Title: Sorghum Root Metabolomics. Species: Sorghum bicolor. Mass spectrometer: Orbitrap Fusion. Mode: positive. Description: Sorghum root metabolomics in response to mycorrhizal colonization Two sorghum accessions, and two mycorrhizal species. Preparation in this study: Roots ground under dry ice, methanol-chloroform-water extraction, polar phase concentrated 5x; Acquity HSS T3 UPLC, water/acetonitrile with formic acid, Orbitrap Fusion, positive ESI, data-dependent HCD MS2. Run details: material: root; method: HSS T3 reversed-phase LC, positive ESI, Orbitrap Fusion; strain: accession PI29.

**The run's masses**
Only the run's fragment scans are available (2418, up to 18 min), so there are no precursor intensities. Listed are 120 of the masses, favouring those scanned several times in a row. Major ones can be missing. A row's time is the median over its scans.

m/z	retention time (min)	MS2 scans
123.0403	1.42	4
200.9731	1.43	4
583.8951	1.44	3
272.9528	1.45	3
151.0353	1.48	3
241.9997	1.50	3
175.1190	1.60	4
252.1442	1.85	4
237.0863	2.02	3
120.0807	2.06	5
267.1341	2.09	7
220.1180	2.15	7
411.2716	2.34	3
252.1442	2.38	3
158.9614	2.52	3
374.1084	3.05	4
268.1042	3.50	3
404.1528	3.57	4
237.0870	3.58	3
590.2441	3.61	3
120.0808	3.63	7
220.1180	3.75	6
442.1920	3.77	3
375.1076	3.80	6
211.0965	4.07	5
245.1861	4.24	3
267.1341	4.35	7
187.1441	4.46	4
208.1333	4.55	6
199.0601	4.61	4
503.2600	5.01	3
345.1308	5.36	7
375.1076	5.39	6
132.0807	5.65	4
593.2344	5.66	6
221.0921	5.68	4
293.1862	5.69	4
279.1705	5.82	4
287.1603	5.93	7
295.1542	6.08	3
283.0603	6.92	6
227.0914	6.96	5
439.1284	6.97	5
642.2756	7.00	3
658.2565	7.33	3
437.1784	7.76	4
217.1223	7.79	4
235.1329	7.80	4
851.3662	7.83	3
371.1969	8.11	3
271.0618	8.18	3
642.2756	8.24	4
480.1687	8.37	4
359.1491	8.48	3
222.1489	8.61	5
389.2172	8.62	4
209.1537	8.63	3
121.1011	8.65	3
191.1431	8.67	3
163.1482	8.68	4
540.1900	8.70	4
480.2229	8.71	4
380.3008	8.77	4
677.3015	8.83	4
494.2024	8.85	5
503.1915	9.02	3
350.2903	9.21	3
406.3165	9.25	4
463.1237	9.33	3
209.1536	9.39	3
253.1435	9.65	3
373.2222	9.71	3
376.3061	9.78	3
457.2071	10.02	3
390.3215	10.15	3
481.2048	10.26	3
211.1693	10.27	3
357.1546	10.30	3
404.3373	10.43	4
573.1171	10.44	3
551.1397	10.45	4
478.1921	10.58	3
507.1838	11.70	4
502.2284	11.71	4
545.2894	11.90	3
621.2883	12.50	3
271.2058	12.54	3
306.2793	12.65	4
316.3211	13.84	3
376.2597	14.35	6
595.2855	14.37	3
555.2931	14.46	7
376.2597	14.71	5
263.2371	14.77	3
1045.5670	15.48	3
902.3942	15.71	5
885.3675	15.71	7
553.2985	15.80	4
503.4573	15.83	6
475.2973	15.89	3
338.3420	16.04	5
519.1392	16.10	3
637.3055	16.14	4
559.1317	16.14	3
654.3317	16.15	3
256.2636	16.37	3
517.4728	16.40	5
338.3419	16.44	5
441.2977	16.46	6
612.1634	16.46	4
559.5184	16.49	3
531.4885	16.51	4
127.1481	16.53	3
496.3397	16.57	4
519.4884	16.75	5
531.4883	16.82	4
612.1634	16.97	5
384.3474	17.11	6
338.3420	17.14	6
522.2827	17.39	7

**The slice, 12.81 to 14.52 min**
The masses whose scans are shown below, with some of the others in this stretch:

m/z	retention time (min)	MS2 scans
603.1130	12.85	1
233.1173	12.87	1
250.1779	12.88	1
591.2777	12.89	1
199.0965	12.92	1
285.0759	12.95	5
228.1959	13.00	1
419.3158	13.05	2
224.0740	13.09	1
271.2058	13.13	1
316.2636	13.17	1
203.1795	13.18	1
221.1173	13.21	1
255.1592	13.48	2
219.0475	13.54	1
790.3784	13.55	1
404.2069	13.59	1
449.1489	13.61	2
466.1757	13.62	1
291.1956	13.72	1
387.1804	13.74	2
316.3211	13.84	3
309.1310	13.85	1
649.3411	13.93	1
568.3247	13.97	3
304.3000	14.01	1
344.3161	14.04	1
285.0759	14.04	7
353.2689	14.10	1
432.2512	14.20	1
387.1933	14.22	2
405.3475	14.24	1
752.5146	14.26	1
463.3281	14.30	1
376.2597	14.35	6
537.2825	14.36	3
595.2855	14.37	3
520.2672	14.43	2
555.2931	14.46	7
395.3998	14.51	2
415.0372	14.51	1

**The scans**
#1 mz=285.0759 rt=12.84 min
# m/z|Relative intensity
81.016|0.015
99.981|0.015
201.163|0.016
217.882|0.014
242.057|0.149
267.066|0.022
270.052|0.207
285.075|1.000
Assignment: [M+H]+ of C16H12O5; a weak lead is Acacetin, COc1ccc(-c2cc(=O)c3c(O)cc(O)cc3o2)cc1 or something close to it.
Assigned peaks:
  242.057 C14H10O4+•
  270.052 C15H10O5+•
  285.075 C16H13O5+ precursor
Possible structures for C16H12O5 [M+H]+ (probability):
  Acacetin, COc1ccc(-c2cc(=O)c3c(O)cc(O)cc3o2)cc1 21%
  Genkwanin, COc1cc(O)c2c(=O)cc(-c3ccc(O)cc3)oc2c1 8%
  something else 71%

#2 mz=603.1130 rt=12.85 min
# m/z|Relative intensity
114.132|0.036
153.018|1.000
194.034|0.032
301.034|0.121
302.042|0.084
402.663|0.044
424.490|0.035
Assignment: Candidate ion formulas, none certain: C31H23O13+ 0.59. Top candidate: [M+H]+ of C31H22O13. If C31H23O13+: assigned product ions: 301.034 C15H9O7+, 153.018 C7H5O4+.

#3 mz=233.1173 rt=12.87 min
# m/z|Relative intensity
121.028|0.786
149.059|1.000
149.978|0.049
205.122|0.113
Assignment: Composition C14H17O3+; not identified further. Likely class: Organooxygen compounds.
Assigned peaks:
  121.028 C7H5O2+
  149.059 C9H9O2+
  205.122 C13H17O2+

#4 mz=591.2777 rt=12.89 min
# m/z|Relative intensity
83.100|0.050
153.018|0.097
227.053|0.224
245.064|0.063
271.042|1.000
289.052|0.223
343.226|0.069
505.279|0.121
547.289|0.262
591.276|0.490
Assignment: Ion C29H44NaO11+, likely [M+Na]+ of C29H44O11; structure open.
Assigned peaks:
  153.018 C7H5O4+
  227.053 C8H12NaO6+
  271.042 C9H12NaO8+
  289.052 C9H14NaO9+
  343.226 C22H31O3+
  505.279 C28H41O8+
  591.276 C29H44NaO11+ precursor

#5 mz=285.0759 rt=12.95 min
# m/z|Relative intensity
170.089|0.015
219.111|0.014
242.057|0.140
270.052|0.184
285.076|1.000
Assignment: Ion C16H13O5+, likely [M+H]+ of C16H12O5; structure open.
Assigned peaks:
  242.057 C14H10O4+•
  270.052 C15H10O5+•
  285.076 C16H13O5+ precursor
Possible structures (probability):
  Genkwanin, COc1cc(O)c2c(=O)cc(-c3ccc(O)cc3)oc2c1 as [M+H]+ 30%
  2-(3-hydroxy-4-methoxyphenyl)chromenylium-5,7-diol, COc1ccc(-c2ccc3c(O)cc(O)cc3[o+]2)cc1O as [M]+ 8%
  Obtusifolin, COc1c(O)c(C)cc2c1C(=O)c1c(O)cccc1C2=O as [M+H]+ 6%
  something else 56%

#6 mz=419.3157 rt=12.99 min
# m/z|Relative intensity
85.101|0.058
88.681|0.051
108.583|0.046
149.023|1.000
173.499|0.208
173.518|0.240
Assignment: Ion C26H43O4+, likely [M+H]+ of C26H42O4; structure open. Likely class: Benzene and substituted derivatives. A better scan would help confirm this.
Assigned peaks:
  85.101 C6H13+
  149.023 C8H5O3+

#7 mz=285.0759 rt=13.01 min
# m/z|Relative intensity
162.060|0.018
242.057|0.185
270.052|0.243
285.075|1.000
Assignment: [M+H]+ of C16H12O5; a weak lead is Acacetin, COc1ccc(-c2cc(=O)c3c(O)cc(O)cc3o2)cc1 or something close to it.
Assigned peaks:
  242.057 C14H10O4+•
  270.052 C15H10O5+•
  285.075 C16H13O5+ precursor
Possible structures (probability):
  Acacetin, COc1ccc(-c2cc(=O)c3c(O)cc(O)cc3o2)cc1 as [M+H]+ 35%
  2-(3-hydroxy-4-methoxyphenyl)chromenylium-5,7-diol, COc1ccc(-c2ccc3c(O)cc(O)cc3[o+]2)cc1O as [M]+ 8%
  something else 57%

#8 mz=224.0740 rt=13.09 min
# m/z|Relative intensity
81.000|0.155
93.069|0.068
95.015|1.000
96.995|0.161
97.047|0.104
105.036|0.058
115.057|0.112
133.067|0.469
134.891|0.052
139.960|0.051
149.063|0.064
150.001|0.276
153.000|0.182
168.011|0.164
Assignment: Composition C11H14NO2S+; not identified further. A better scan would help confirm this.
Assigned peaks:
  81.000 CH5O2S+
  93.069 C7H9+
  95.015 C2H7O2S+
  105.036 C4H9OS+
  115.057 C6H11S+
  150.001 C7H4NOS+
  153.000 C7H5O2S+
  168.011 C7H6NO2S+
Possible structures for C11H13NO2S [M+H]+ (probability):
  2-butyl-1-oxo-1,2-benzothiazol-3-one, CCCCN1C(=O)c2ccccc2S1=O 23%
  2-tert-butyl-1-oxo-1,2-benzothiazol-3-one, CC(C)(C)N1C(=O)c2ccccc2S1=O 5%
  something else 72%

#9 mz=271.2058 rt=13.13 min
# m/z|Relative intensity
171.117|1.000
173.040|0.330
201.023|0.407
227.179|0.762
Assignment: Composition C19H27O+; not identified further.
Assigned peaks:
  171.117 C13H15+
  227.179 C17H23+

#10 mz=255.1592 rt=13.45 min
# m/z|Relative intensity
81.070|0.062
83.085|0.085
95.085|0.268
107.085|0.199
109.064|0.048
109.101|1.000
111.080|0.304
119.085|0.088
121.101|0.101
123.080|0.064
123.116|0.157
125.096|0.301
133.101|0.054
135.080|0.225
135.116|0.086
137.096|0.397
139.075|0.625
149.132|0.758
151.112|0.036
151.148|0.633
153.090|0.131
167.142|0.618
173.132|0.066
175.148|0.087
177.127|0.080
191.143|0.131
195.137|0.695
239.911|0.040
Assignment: Composition C14H23O4+; not identified further.
Assigned peaks:
  81.070 C6H9+
  83.085 C6H11+
  95.085 C7H11+
  107.085 C8H11+
  109.064 C7H9O+
  109.101 C8H13+
  111.080 C7H11O+
  119.085 C9H11+
  121.101 C9H13+
  123.080 C8H11O+
  123.116 C9H15+
  125.096 C8H13O+
  133.101 C10H13+
  135.080 C9H11O+
  135.116 C10H15+
  137.096 C9H13O+
  139.075 C8H11O2+
  149.132 C11H17+
  151.148 C11H19+
  153.090 C9H13O2+
  167.142 C11H19O+
  173.132 C13H17+
  175.148 C13H19+
  177.127 C12H17O+
  191.143 C13H19O+
  195.137 C12H19O2+

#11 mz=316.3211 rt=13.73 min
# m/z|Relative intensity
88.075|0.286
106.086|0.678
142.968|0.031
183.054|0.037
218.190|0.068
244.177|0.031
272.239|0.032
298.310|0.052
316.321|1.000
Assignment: Composition C19H42NO2+; not identified further.
Assigned peaks:
  298.310 C19H40NO+
  316.321 C19H42NO2+ precursor

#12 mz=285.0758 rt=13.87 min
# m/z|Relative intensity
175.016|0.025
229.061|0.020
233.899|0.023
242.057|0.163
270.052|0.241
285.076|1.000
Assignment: Composition C16H13O5+; not identified further. May be an in-source fragment.
Assigned peaks:
  242.057 C14H10O4+•
  270.052 C15H10O5+•
  285.076 C16H13O5+ precursor

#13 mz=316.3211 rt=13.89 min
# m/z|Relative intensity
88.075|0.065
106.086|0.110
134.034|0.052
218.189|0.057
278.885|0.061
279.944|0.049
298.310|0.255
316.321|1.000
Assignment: Composition C19H42NO2+; not identified further.
Assigned peaks:
  88.075 C4H10NO+
  106.086 C4H12NO2+
  298.310 C19H40NO+
  316.321 C19H42NO2+ precursor

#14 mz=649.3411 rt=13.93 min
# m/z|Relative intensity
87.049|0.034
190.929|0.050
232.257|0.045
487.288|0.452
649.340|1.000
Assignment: Ion formula probably C29H54NaO14+.
Assigned peaks:
  487.288 C25H43O9+
  649.340 C29H54NaO14+ precursor

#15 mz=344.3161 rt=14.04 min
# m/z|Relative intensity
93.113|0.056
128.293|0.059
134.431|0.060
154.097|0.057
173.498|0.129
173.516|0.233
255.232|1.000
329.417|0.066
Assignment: Composition C20H42NO3+; not identified further.
Assigned peaks:
  255.232 C16H31O2+

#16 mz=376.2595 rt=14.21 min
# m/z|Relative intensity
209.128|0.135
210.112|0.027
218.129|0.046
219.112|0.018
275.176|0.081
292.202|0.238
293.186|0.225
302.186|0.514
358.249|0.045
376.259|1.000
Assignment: Composition C21H34N3O3+; not identified further.
Assigned peaks:
  209.128 C11H17N2O2+
  210.112 C11H16NO3+
  218.129 C12H16N3O+
  292.202 C16H26N3O2+
  293.186 C16H25N2O3+
  302.186 C17H24N3O2+
  376.259 C21H34N3O3+ precursor

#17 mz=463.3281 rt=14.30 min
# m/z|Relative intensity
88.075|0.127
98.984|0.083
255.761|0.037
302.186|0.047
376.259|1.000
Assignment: By mass alone: 88.075 C4H10NO+. Candidate ion formulas, none certain: C25H43N4O4+ 0.22.

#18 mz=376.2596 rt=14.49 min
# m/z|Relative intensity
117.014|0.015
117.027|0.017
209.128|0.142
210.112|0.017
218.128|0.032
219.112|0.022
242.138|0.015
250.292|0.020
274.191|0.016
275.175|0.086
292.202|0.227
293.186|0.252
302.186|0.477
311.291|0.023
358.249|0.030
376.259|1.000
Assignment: [M+H]+ of C21H33N3O3, probably CC(C)(C)C(=O)Nc1cc(NC(=O)C(C)(C)C)cc(NC(=O)C(C)(C)C)c1.
Assigned peaks:
  209.128 C11H17N2O2+
  218.128 C12H16N3O+
  219.112 C12H15N2O2+
  275.175 C16H23N2O2+
  292.202 C16H26N3O2+
  293.186 C16H25N2O3+
  302.186 C19H26O3+•
  376.259 C21H34N3O3+ precursor
Possible structures for C21H33N3O3 [M+H]+ (probability):
  CC(C)(C)C(=O)Nc1cc(NC(=O)C(C)(C)C)cc(NC(=O)C(C)(C)C)c1 74%
  something else 26%

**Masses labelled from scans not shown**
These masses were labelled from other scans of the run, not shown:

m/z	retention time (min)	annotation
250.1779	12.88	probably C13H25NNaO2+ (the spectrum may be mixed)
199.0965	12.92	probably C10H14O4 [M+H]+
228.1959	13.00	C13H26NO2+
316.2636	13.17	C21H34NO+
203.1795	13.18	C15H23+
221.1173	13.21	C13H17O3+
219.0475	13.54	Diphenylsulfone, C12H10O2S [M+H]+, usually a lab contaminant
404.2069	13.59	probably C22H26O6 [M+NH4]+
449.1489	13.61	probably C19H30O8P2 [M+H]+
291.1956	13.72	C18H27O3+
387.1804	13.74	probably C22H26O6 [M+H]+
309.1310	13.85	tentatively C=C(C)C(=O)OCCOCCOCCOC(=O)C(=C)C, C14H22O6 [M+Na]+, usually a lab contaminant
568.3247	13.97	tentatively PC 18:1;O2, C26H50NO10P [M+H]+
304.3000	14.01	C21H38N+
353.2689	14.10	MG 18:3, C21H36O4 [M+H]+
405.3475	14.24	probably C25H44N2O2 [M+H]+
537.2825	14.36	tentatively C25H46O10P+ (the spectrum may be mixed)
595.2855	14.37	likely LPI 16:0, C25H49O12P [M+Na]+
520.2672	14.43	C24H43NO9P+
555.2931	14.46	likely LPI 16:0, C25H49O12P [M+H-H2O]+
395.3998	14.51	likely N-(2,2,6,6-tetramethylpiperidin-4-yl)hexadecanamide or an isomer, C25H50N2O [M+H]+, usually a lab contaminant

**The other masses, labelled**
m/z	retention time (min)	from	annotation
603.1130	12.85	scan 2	no label
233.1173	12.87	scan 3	C14H17O3+
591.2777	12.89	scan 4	probably C29H44O11 [M+Na]+
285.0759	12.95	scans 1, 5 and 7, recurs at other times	tentatively Acacetin or an isomer, C16H12O5 [M+H]+ (perhaps background, or a peak's tail)
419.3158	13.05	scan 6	probably C26H42O4 [M+H]+
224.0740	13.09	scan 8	probably C11H14NO2S+
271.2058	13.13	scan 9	C19H27O+
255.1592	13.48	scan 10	C14H23O4+
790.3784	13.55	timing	probably [2M+NH4]+ of the molecule that gives 404.2069 (C22H26O6)
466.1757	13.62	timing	probably [M+NH4]+ of the molecule that gives 449.1489 (C19H30O8P2)
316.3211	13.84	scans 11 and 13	C19H42NO2+
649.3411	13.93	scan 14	tentatively C29H54NaO14+
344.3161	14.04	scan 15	C20H42NO3+
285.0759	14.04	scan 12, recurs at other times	C16H13O5+ (perhaps background, or a peak's tail)
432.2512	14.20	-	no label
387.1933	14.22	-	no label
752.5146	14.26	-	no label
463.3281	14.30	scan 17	no label
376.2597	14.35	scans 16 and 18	likely CC(C)(C)C(=O)Nc1cc(NC(=O)C(C)(C)C)cc(NC(=O)C(C)(C)C)c1, C21H33N3O3 [M+H]+, usually a lab contaminant
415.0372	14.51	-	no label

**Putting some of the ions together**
- At 13.59 min, 2 masses probably come from one molecule, C22H26O6: 404.2069 [M+NH4]+ and 790.3784 [2M+NH4]+.
- At 13.61 min, 2 masses probably come from one molecule, C19H30O8P2: 449.1489 [M+H]+ and 466.1757 [M+NH4]+.